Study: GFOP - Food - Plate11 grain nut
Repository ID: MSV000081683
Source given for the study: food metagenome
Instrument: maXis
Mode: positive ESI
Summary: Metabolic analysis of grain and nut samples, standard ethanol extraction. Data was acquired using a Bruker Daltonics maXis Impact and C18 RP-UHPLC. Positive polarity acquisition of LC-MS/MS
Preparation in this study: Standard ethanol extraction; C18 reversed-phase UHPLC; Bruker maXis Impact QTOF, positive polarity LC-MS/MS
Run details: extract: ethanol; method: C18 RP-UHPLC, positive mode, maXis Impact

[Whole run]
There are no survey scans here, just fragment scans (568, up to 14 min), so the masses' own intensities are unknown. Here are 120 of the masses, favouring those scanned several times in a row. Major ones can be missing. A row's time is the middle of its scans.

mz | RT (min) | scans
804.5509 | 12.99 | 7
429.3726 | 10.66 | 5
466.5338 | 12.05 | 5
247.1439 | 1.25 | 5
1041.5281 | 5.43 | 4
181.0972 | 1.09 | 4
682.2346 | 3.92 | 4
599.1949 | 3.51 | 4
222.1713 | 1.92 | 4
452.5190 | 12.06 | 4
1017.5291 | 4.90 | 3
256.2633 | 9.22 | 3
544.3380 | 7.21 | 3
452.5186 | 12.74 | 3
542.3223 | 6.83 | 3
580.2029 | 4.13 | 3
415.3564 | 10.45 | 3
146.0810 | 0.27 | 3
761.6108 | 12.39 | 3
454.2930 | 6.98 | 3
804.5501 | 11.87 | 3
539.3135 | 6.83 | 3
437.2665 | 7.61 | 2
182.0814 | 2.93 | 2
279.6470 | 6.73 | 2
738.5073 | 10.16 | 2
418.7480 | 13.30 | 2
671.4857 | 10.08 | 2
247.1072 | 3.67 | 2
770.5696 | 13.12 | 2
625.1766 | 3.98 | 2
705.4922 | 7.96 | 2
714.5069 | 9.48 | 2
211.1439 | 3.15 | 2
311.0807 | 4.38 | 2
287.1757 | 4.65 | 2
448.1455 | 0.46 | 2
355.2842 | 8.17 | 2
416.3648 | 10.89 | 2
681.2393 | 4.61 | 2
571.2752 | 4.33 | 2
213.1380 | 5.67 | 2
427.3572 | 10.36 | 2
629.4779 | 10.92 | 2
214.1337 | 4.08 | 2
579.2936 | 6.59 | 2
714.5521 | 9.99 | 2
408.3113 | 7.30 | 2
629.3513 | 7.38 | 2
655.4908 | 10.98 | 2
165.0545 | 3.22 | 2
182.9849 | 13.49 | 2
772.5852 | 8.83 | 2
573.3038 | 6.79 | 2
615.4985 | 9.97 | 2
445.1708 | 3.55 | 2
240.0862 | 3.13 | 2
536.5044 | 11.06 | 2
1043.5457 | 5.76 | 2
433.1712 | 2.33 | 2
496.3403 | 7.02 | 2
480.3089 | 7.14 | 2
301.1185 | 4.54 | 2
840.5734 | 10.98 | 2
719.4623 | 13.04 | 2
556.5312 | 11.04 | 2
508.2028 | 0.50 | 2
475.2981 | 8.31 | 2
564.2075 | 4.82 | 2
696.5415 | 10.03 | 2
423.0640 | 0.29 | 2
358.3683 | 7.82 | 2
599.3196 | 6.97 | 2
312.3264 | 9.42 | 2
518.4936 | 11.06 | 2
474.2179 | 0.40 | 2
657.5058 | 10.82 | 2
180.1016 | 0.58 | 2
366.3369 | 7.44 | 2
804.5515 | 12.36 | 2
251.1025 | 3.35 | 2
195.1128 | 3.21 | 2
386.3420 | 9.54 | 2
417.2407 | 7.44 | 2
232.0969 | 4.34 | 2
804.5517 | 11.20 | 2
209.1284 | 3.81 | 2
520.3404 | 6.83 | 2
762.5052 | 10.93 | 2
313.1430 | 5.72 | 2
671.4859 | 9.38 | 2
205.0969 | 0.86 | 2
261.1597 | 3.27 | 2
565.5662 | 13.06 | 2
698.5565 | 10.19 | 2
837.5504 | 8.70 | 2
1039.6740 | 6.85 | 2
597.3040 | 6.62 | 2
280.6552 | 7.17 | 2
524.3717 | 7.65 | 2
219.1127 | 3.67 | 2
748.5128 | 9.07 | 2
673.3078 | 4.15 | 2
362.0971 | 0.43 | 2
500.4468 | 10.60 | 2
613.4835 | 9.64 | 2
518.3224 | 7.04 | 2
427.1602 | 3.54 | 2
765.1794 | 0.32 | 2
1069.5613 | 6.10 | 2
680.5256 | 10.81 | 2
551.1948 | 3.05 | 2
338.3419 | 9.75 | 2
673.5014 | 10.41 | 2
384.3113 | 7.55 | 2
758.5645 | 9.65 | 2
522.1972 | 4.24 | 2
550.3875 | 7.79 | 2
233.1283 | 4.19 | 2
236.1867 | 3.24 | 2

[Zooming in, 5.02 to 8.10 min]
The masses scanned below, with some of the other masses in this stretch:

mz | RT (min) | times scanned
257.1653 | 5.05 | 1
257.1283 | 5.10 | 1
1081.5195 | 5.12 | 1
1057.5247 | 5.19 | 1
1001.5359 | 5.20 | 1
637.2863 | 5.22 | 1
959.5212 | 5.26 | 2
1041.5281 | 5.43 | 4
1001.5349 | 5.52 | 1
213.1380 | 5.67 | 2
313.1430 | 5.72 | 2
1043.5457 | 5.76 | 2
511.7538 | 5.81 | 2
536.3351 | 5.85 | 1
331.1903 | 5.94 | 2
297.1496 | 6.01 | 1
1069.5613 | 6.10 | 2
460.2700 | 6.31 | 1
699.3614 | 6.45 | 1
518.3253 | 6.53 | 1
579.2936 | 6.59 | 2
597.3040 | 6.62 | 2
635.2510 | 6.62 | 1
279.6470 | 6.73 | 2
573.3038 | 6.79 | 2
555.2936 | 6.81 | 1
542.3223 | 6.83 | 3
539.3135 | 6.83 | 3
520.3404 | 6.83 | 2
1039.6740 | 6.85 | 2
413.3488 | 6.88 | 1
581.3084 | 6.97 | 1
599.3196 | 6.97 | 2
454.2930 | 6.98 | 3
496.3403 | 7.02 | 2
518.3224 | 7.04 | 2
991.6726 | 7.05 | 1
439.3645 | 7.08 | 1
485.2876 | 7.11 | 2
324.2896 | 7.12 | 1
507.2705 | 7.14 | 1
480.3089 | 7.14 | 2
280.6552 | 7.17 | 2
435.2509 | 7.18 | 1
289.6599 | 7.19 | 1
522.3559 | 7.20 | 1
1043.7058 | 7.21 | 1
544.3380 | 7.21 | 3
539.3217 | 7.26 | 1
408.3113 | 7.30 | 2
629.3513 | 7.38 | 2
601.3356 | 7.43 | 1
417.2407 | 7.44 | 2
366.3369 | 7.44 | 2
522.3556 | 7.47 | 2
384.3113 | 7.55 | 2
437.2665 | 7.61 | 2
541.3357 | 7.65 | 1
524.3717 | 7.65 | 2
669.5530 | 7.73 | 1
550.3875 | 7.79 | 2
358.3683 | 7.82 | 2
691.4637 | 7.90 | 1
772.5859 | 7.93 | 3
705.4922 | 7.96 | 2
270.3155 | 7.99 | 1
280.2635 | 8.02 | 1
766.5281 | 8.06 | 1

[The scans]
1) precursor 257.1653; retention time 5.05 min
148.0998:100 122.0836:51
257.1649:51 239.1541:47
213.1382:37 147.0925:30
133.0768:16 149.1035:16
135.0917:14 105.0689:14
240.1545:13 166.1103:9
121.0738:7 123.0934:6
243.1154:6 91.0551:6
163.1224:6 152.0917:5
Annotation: C16H21N2O+; most likely C16H20N2O as [M+H]+. No structure assigned. (p = 0.99).
Peak assignments: 257.1649 = C16H21N2O+ (precursor); 239.1541 = C16H19N2+; 213.1382 = C14H17N2+; 163.1224 = C10H15N2+; 148.0998 = C9H12N2+•; 147.0925 = C9H11N2+; 135.0917 = C8H11N2+; 133.0768 = C8H9N2+; 122.0836 = C7H10N2+•; 105.0689 = C8H9+; 91.0551 = C7H7+

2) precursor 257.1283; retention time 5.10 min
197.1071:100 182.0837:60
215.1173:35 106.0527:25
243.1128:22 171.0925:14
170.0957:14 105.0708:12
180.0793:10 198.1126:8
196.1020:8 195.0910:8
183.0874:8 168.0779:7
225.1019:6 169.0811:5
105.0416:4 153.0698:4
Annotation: Ion formula C15H17N2O2+; adduct and structure open. (p = 1.00).
Peak assignments: 243.1128 = C14H15N2O2+; 225.1019 = C14H13N2O+; 215.1173 = C13H15N2O+; 197.1071 = C13H13N2+; 195.0910 = C13H11N2+; 182.0837 = C12H10N2+•; 171.0925 = C11H11N2+; 170.0957 = C12H12N+; 153.0698 = C12H9+; 106.0527 = C6H6N2+•

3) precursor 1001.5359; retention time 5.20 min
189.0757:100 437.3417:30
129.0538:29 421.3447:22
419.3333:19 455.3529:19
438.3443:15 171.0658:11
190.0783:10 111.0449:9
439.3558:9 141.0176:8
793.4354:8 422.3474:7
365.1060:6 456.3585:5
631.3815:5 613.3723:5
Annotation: C50H81O20+; most likely C50H80O20 as [M+H]+. No structure assigned. (p = 0.73).
Peak assignments: 793.4354 = C42H65O14+; 631.3815 = C36H55O9+; 613.3723 = C36H53O8+; 455.3529 = C30H47O3+; 439.3558 = C30H47O2+; 437.3417 = C30H45O2+; 421.3447 = C30H45O+; 365.1060 = C14H21O11+; 189.0757 = C8H13O5+; 171.0658 = C8H11O4+; 141.0176 = C6H5O4+; 129.0538 = C6H9O3+; 111.0449 = C6H7O2+

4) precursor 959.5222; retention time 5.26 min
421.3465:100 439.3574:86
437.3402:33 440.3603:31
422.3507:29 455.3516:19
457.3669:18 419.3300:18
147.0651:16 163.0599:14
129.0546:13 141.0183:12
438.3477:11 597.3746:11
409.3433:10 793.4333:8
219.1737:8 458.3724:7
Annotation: Tentatively CC1OC(OC2C(O)C3(C)CCC4(C)C(=CCC5C6(C)CCC(OC7OC(C(=O)O)C(O)C(O)C7OC7OC(CO)C(O)C(O)C7O)C(C)(CO)C6CCC54C)C3CC2(C)C)C(O)C(O)C1O or a related isomer (C48H78O19, [M+H]+). (p = 0.51).
Peak assignments: 793.4333 = C42H65O14+; 457.3669 = C30H49O3+; 455.3516 = C30H47O3+; 439.3574 = C30H47O2+; 438.3477 = C30H46O2+•; 437.3402 = C30H45O2+; 421.3465 = C30H45O+; 419.3300 = C30H43O+; 219.1737 = C15H23O+; 163.0599 = C6H11O5+; 147.0651 = C6H11O4+; 141.0183 = C6H5O4+; 129.0546 = C6H9O3+

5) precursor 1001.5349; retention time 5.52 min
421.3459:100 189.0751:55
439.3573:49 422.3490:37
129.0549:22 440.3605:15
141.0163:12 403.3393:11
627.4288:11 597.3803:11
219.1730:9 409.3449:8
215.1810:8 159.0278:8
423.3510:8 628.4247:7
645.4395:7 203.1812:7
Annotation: C50H81O20+; most likely C50H80O20 as [M+H]+. No structure assigned. (p = 0.96).
Peak assignments: 645.4395 = C31H65O13+; 627.4288 = C31H63O12+; 597.3803 = C36H53O7+; 439.3573 = C30H47O2+; 421.3459 = C30H45O+; 409.3449 = C29H45O+; 189.0751 = C8H13O5+; 159.0278 = C6H7O5+; 129.0549 = C6H9O3+

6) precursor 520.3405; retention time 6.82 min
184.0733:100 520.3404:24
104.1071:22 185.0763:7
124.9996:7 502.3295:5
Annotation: LPC 18:2, C26H50NO7P, [M+H]+; lysophosphatidylcholine by its class-specific fragments. The chain is known only by its carbons and double bonds.
Peak assignments: 520.3404 = C26H51NO7P+ (precursor); 502.3295 = C26H49NO6P+; 184.0733 = C5H15NO4P+; 124.9996 = C2H6O4P+; 104.1071 = C5H14NO+

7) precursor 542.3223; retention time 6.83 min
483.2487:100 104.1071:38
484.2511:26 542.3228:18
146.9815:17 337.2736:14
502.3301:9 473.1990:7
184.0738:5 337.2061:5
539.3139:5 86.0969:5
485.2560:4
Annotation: Comes out with scan 6, and together they fit one molecule, C26H50NO7P, as [M+H]+ there and [M+Na]+ here. The ion is then C26H50NNaO7P+.
Peak assignments: 502.3301 = C26H49NO6P+; 483.2487 = C23H41NaO7P+; 337.2736 = C21H37O3+; 146.9815 = C2H5NaO4P+; 104.1071 = C5H14NO+; 86.0969 = C5H12N+

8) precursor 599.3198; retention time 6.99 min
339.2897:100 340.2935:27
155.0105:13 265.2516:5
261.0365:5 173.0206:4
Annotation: C27H52O12P+; most likely C27H51O12P as [M+H]+. No structure assigned. (p = 0.99).
Peak assignments: 339.2897 = C21H39O3+; 265.2516 = C18H33O+; 261.0365 = C6H14O9P+; 173.0206 = C3H10O6P+; 155.0105 = C3H8O5P+

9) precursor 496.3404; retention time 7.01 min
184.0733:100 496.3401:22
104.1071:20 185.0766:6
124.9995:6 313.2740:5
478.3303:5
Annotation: Lipid: LPC 16:0 (C24H50NO7P, [M+H]+).
Peak assignments: 496.3401 = C24H51NO7P+ (precursor); 478.3303 = C24H49NO6P+; 313.2740 = C19H37O3+; 184.0733 = C5H15NO4P+; 124.9995 = C2H6O4P+; 104.1071 = C5H14NO+

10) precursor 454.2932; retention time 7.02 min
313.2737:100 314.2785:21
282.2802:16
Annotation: Level 3: LPE 16:0 | C21H44NO7P | [M+H]+.
Peak assignments: 313.2737 = C19H37O3+

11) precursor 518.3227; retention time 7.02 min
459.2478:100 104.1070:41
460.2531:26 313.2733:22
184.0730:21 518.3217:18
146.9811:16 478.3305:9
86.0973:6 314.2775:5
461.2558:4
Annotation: Comes out with scan 9, and together they fit one molecule, C24H50NO7P, as [M+H]+ there and [M+Na]+ here. [M+Na]+ of C24H50NO7P. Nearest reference: LPC 16:0; the fit is partial. The spectrum gives chain length, not branching or attachment site.
Peak assignments: 459.2478 = C21H41NaO7P+; 313.2733 = C19H37O3+; 146.9811 = C2H5NaO4P+; 104.1070 = C5H14NO+; 86.0973 = C5H12N+

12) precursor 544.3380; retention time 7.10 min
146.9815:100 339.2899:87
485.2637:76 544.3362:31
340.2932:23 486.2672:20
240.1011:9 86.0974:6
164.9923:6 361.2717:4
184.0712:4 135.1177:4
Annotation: C26H52NNaO7P+; most likely C26H52NO7P as [M+Na]+. No structure assigned. (p = 0.96).
Peak assignments: 544.3362 = C26H52NNaO7P+ (precursor); 485.2637 = C23H43NaO7P+; 361.2717 = C21H38NaO3+; 339.2899 = C21H39O3+; 164.9923 = C2H7NaO5P+; 146.9815 = C2H5NaO4P+; 135.1177 = C10H15+

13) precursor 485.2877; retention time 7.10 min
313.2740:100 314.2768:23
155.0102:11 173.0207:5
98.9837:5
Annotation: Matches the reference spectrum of LPG 16:0: C22H45O9P, ion [M+H]+. Branching and the place of the chain on the backbone are not determined.
Peak assignments: 313.2740 = C19H37O3+; 173.0207 = C3H10O6P+; 155.0102 = C3H8O5P+

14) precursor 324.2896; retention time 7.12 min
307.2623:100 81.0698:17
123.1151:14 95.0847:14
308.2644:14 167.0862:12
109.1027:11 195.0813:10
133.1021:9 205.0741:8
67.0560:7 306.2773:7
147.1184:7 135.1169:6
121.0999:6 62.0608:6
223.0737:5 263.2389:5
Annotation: Ion formula probably C20H38NO2+. The call may need more than this one scan. (p = 0.58).
Peak assignments: 307.2623 = C20H35O2+; 135.1169 = C10H15+; 95.0847 = C7H11+; 81.0698 = C6H9+; 62.0608 = C2H8NO+

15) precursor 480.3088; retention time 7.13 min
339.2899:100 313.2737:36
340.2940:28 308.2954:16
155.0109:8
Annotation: Fragments are those of a lysophosphatidylethanolamine. Mass fits LPE 18:1, C23H46NO7P, as [M+H]+.
Peak assignments: 339.2899 = C21H39O3+; 313.2737 = C19H37O3+; 308.2954 = C20H38NO+; 155.0109 = C3H8O5P+

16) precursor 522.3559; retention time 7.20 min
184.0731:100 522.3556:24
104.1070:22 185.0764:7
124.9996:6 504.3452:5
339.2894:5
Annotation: Elutes with scan 12, and the two masses fit one molecule, C26H52NO7P, as [M+Na]+ there and [M+H]+ here. Fragments are those of a lysophosphatidylcholine. Mass fits LPC 18:1, C26H52NO7P, as [M+H]+.
Peak assignments: 522.3556 = C26H53NO7P+ (precursor); 504.3452 = C26H51NO6P+; 339.2894 = C21H39O3+; 184.0731 = C5H15NO4P+; 124.9996 = C2H6O4P+; 104.1070 = C5H14NO+

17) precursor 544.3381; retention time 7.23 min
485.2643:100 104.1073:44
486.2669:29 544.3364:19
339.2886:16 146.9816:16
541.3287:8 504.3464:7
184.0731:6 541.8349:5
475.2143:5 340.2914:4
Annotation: Comes out with scan 16, and the two masses fit one molecule, C26H52NO7P, as [M+H]+ there and [M+Na]+ here. [M+Na]+ of C26H52NO7P. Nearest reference: LPC 18:1; the fit is partial. Double-bond position and branching are not determined.
Peak assignments: 485.2643 = C23H43NaO7P+; 339.2886 = C21H39O3+; 146.9816 = C2H5NaO4P+; 104.1073 = C5H14NO+

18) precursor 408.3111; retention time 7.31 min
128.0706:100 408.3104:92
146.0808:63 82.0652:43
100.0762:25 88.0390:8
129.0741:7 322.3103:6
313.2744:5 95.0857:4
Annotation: C24H42NO4+; most likely C24H41NO4 as [M+H]+. No structure assigned. (p = 0.94). Class: Carboxylic acids and derivatives.
Peak assignments: 408.3104 = C24H42NO4+ (precursor); 322.3103 = C21H40NO+; 313.2744 = C19H37O3+; 146.0808 = C6H12NO3+; 128.0706 = C6H10NO2+; 100.0762 = C5H10NO+; 95.0857 = C7H11+; 88.0390 = C3H6NO2+; 82.0652 = C5H8N+
Structure candidates for C24H41NO4 [M+H]+, most likely first: 12% CCCCCC=CCC=CCCCCCCCC(=O)OC1CC(C(=O)O)N(C)C1 (in silico); 88% none of these

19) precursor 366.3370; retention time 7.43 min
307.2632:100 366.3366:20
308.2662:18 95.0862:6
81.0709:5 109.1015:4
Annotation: C23H44NO2+; most likely C23H44NO2 as [M]+. No structure assigned. (p = 0.91).
Peak assignments: 366.3366 = C23H44NO2+ (precursor); 307.2632 = C20H35O2+; 109.1015 = C8H13+; 95.0862 = C7H11+

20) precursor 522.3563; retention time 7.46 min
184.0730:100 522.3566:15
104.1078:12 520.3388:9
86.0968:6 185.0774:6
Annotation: Lipid: LPC 18:1 (C26H52NO7P, [M+H]+).
Peak assignments: 522.3566 = C26H53NO7P+ (precursor); 184.0730 = C5H15NO4P+; 104.1078 = C5H14NO+; 86.0968 = C5H12N+

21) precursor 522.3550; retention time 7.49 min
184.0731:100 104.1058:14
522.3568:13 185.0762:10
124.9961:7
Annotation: Level 3: LPC 18:1 | C26H52NO7P | [M+H]+.
Peak assignments: 522.3568 = C26H53NO7P+ (precursor); 184.0731 = C5H15NO4P+

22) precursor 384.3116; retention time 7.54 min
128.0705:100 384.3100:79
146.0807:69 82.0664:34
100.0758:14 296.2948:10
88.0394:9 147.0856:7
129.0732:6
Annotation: Ion formula C22H42NO4+; adduct and structure open. (p = 1.00).
Peak assignments: 384.3100 = C22H42NO4+ (precursor); 296.2948 = C19H38NO+; 146.0807 = C6H12NO3+; 128.0705 = C6H10NO2+; 100.0758 = C5H10NO+; 88.0394 = C3H6NO2+

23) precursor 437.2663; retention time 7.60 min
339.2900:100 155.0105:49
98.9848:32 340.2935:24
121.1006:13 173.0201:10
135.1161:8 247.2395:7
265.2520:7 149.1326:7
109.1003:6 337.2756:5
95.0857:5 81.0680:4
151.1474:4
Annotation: Tentative: LPA 18:1 (C21H41O7P, [M+H]+).
Peak assignments: 339.2900 = C21H39O3+; 265.2520 = C18H33O+; 173.0201 = C3H10O6P+; 155.0105 = C3H8O5P+; 151.1474 = C11H19+; 149.1326 = C11H17+; 135.1161 = C10H15+; 121.1006 = C9H13+; 109.1003 = C8H13+; 98.9848 = H4O4P+; 95.0857 = C7H11+

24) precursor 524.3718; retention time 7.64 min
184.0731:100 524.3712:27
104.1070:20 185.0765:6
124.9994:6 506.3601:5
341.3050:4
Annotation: LPC 18:0, C26H54NO7P, [M+H]+; lysophosphatidylcholine by its class-specific fragments. The spectrum gives chain length, not branching or attachment site.
Peak assignments: 524.3712 = C26H55NO7P+ (precursor); 506.3601 = C26H53NO6P+; 341.3050 = C21H41O3+; 184.0731 = C5H15NO4P+; 124.9994 = C2H6O4P+; 104.1070 = C5H14NO+

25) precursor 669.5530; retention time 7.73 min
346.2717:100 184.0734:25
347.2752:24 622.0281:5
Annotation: Ion formula probably C40H74N2NaO4+. (p = 0.76).
Peak assignments: 346.2717 = C20H37NNaO2+

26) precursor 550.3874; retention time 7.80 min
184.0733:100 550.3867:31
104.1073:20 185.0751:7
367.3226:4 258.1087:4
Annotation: lysophosphatidylcholine; LPC 20:1; C28H56NO7P; [M+H]+.
Peak assignments: 550.3867 = C28H57NO7P+ (precursor); 258.1087 = C8H21NO6P+; 184.0733 = C5H15NO4P+; 104.1073 = C5H14NO+

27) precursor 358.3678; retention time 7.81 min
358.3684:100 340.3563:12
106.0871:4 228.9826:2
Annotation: Ion formula C22H48NO2+; adduct and structure open. (p = 1.00).
Peak assignments: 358.3684 = C22H48NO2+ (precursor); 340.3563 = C22H46NO+; 106.0871 = C4H12NO2+
Structure candidates for C22H44O2 [M+NH4]+, most likely first: 27% behenic-acid, CCCCCCCCCCCCCCCCCCCCCC(=O)O; 73% none of these

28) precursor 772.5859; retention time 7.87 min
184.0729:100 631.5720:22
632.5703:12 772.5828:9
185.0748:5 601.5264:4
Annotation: Ion formula C43H83NO8P+; adduct and structure open. (p = 1.00).
Peak assignments: 772.5828 = C43H83NO8P+ (precursor); 632.5703 = C41H76O4+•; 184.0729 = C5H15NO4P+

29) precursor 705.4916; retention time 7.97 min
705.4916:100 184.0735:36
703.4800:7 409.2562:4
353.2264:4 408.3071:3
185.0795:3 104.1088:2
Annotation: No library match. Formula candidates: C41H69O9+, score 0.09.

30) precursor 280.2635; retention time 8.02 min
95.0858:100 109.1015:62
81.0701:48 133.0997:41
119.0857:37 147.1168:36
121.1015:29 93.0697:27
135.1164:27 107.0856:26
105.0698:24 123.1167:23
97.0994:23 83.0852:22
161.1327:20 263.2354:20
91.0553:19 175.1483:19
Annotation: A weak lead: FA 18:2 amide, C18H33NO, [M+H]+. (p = 0.65).
Peak assignments: 147.1168 = C11H15+; 135.1164 = C10H15+; 123.1167 = C9H15+; 121.1015 = C9H13+; 119.0857 = C9H11+; 109.1015 = C8H13+; 107.0856 = C8H11+; 105.0698 = C8H9+; 95.0858 = C7H11+; 93.0697 = C7H9+; 83.0852 = C6H11+; 81.0701 = C6H9+

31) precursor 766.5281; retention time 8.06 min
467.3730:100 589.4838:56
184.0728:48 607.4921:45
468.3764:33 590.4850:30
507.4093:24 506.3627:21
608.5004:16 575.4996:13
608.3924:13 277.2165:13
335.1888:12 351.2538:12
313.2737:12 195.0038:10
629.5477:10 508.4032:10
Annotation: A weak lead: PE 34:1;O3, C39H76NO11P, [M+H]+. (p = 0.51).
Peak assignments: 608.5004 = C33H71NO6P+; 608.3924 = C30H59NO9P+; 607.4921 = C37H67O6+; 589.4838 = C37H65O5+; 467.3730 = C28H51O5+; 351.2538 = C21H35O4+; 335.1888 = C22H25NO2+•; 313.2737 = C19H37O3+; 277.2165 = C18H29O2+; 184.0728 = C5H15NO4P+

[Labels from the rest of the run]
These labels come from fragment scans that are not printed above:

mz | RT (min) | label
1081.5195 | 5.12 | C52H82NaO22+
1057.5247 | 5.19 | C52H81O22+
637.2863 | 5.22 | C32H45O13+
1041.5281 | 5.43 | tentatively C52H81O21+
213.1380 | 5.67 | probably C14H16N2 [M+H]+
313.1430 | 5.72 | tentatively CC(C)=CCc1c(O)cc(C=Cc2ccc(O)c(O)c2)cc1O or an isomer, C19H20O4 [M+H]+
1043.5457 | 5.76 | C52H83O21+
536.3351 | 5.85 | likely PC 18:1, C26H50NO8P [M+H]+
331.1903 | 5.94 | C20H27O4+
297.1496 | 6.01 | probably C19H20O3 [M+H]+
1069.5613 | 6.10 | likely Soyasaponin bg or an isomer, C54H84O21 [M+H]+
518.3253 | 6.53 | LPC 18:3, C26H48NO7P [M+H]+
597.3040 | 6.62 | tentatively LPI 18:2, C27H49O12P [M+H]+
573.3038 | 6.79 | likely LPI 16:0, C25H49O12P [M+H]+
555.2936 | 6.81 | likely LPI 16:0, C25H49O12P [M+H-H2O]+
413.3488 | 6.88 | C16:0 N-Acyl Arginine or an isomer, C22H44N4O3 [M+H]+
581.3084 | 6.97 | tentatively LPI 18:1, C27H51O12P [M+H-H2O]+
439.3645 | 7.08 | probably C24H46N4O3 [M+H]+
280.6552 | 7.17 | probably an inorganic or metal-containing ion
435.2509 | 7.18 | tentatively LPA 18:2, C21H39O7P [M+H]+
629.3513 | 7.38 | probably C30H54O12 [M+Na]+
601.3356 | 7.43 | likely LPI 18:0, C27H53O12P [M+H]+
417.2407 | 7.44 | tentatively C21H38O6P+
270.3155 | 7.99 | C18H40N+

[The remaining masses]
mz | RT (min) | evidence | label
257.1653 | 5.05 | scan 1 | probably C16H20N2O [M+H]+
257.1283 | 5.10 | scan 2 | C15H17N2O2+
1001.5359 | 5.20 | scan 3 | probably C50H80O20 [M+H]+
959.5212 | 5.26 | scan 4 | tentatively CC1OC(OC2C(O)C3(C)CCC4(C)C(=CCC5C6(C)CCC(OC7OC(C(=O)O)C(O)C(O)C7OC7OC(CO)C(O)C(O)C7O)C(C)(CO)C6CCC54C)C3CC2(C)C)C(O)C(O)C1O or an isomer, C48H78O19 [M+H]+
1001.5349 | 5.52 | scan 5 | probably C50H80O20 [M+H]+
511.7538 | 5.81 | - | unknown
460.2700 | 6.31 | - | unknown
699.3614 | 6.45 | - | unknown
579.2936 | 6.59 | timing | probably [M+H-H2O]+ of the molecule that gives 597.3040 (tentatively LPI 18:2)
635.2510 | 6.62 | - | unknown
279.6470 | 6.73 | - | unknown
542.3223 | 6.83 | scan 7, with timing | probably [M+Na]+ of the molecule that gives 520.3404 (LPC 18:2)
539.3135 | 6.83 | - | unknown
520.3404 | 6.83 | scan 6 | LPC 18:2, C26H50NO7P [M+H]+
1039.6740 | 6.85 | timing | probably [2M+H]+ of the molecule that gives 520.3404 (LPC 18:2)
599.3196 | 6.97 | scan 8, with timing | probably [M+H]+ of the molecule that gives 581.3084 (tentatively LPI 18:1)
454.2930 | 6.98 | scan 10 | LPE 16:0, C21H44NO7P [M+H]+
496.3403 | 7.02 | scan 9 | LPC 16:0, C24H50NO7P [M+H]+
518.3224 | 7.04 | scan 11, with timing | probably [M+Na]+ of the molecule that gives 496.3403 (LPC 16:0)
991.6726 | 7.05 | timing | probably [2M+H]+ of the molecule that gives 496.3403 (LPC 16:0)
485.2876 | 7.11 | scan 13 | putatively LPG 16:0, C22H45O9P [M+H]+
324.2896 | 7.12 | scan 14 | tentatively C20H38NO2+
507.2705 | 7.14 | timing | probably [M+Na]+ of the molecule that gives 485.2876 (putatively LPG 16:0)
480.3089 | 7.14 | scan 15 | LPE 18:1, C23H46NO7P [M+H]+
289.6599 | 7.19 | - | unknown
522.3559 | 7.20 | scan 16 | LPC 18:1, C26H52NO7P [M+H]+
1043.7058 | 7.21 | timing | probably [2M+H]+ of the molecule that gives 522.3559 (LPC 18:1)
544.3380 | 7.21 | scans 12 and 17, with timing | probably [M+Na]+ of the molecule that gives 522.3559 (LPC 18:1)
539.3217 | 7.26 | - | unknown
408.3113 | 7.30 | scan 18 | probably C24H41NO4 [M+H]+
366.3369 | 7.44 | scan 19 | probably C23H44NO2 [M]+
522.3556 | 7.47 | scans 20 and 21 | LPC 18:1, C26H52NO7P [M+H]+
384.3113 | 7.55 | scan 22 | C22H42NO4+
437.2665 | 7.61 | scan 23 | tentatively LPA 18:1 or an isomer, C21H41O7P [M+H]+
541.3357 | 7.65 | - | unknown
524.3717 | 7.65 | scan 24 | LPC 18:0, C26H54NO7P [M+H]+
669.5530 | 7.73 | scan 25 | tentatively C40H74N2NaO4+
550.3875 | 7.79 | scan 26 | LPC 20:1, C28H56NO7P [M+H]+
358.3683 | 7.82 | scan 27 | C22H48NO2+
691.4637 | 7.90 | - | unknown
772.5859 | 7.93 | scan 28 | C43H83NO8P+
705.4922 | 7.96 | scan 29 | unknown
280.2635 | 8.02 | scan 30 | tentatively FA 18:2 amide, C18H33NO [M+H]+
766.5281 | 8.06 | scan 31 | tentatively PE 34:1;O3, C39H76NO11P [M+H]+

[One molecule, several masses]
- At 6.62 min, 2 masses probably come from one molecule, tentatively LPI 18:2 (C27H49O12P): 597.3040 [M+H]+ and 579.2936 [M+H-H2O]+.
- At 6.83 min, 3 masses probably come from one molecule, LPC 18:2 (C26H50NO7P): 520.3404 [M+H]+, 542.3223 [M+Na]+ and 1039.6740 [2M+H]+.
- At 6.97 min, 2 masses probably come from one molecule, tentatively LPI 18:1 (C27H51O12P): 581.3084 [M+H-H2O]+ and 599.3196 [M+H]+.
- At 7.02 min, 3 masses probably come from one molecule, LPC 16:0 (C24H50NO7P): 496.3403 [M+H]+, 518.3224 [M+Na]+ and 991.6726 [2M+H]+.
- At 7.11 min, 2 masses probably come from one molecule, putatively LPG 16:0 (C22H45O9P): 485.2876 [M+H]+ and 507.2705 [M+Na]+.
- At 7.20 min, 3 masses probably come from one molecule, LPC 18:1 (C26H52NO7P): 522.3559 [M+H]+, 544.3380 [M+Na]+ and 1043.7058 [2M+H]+.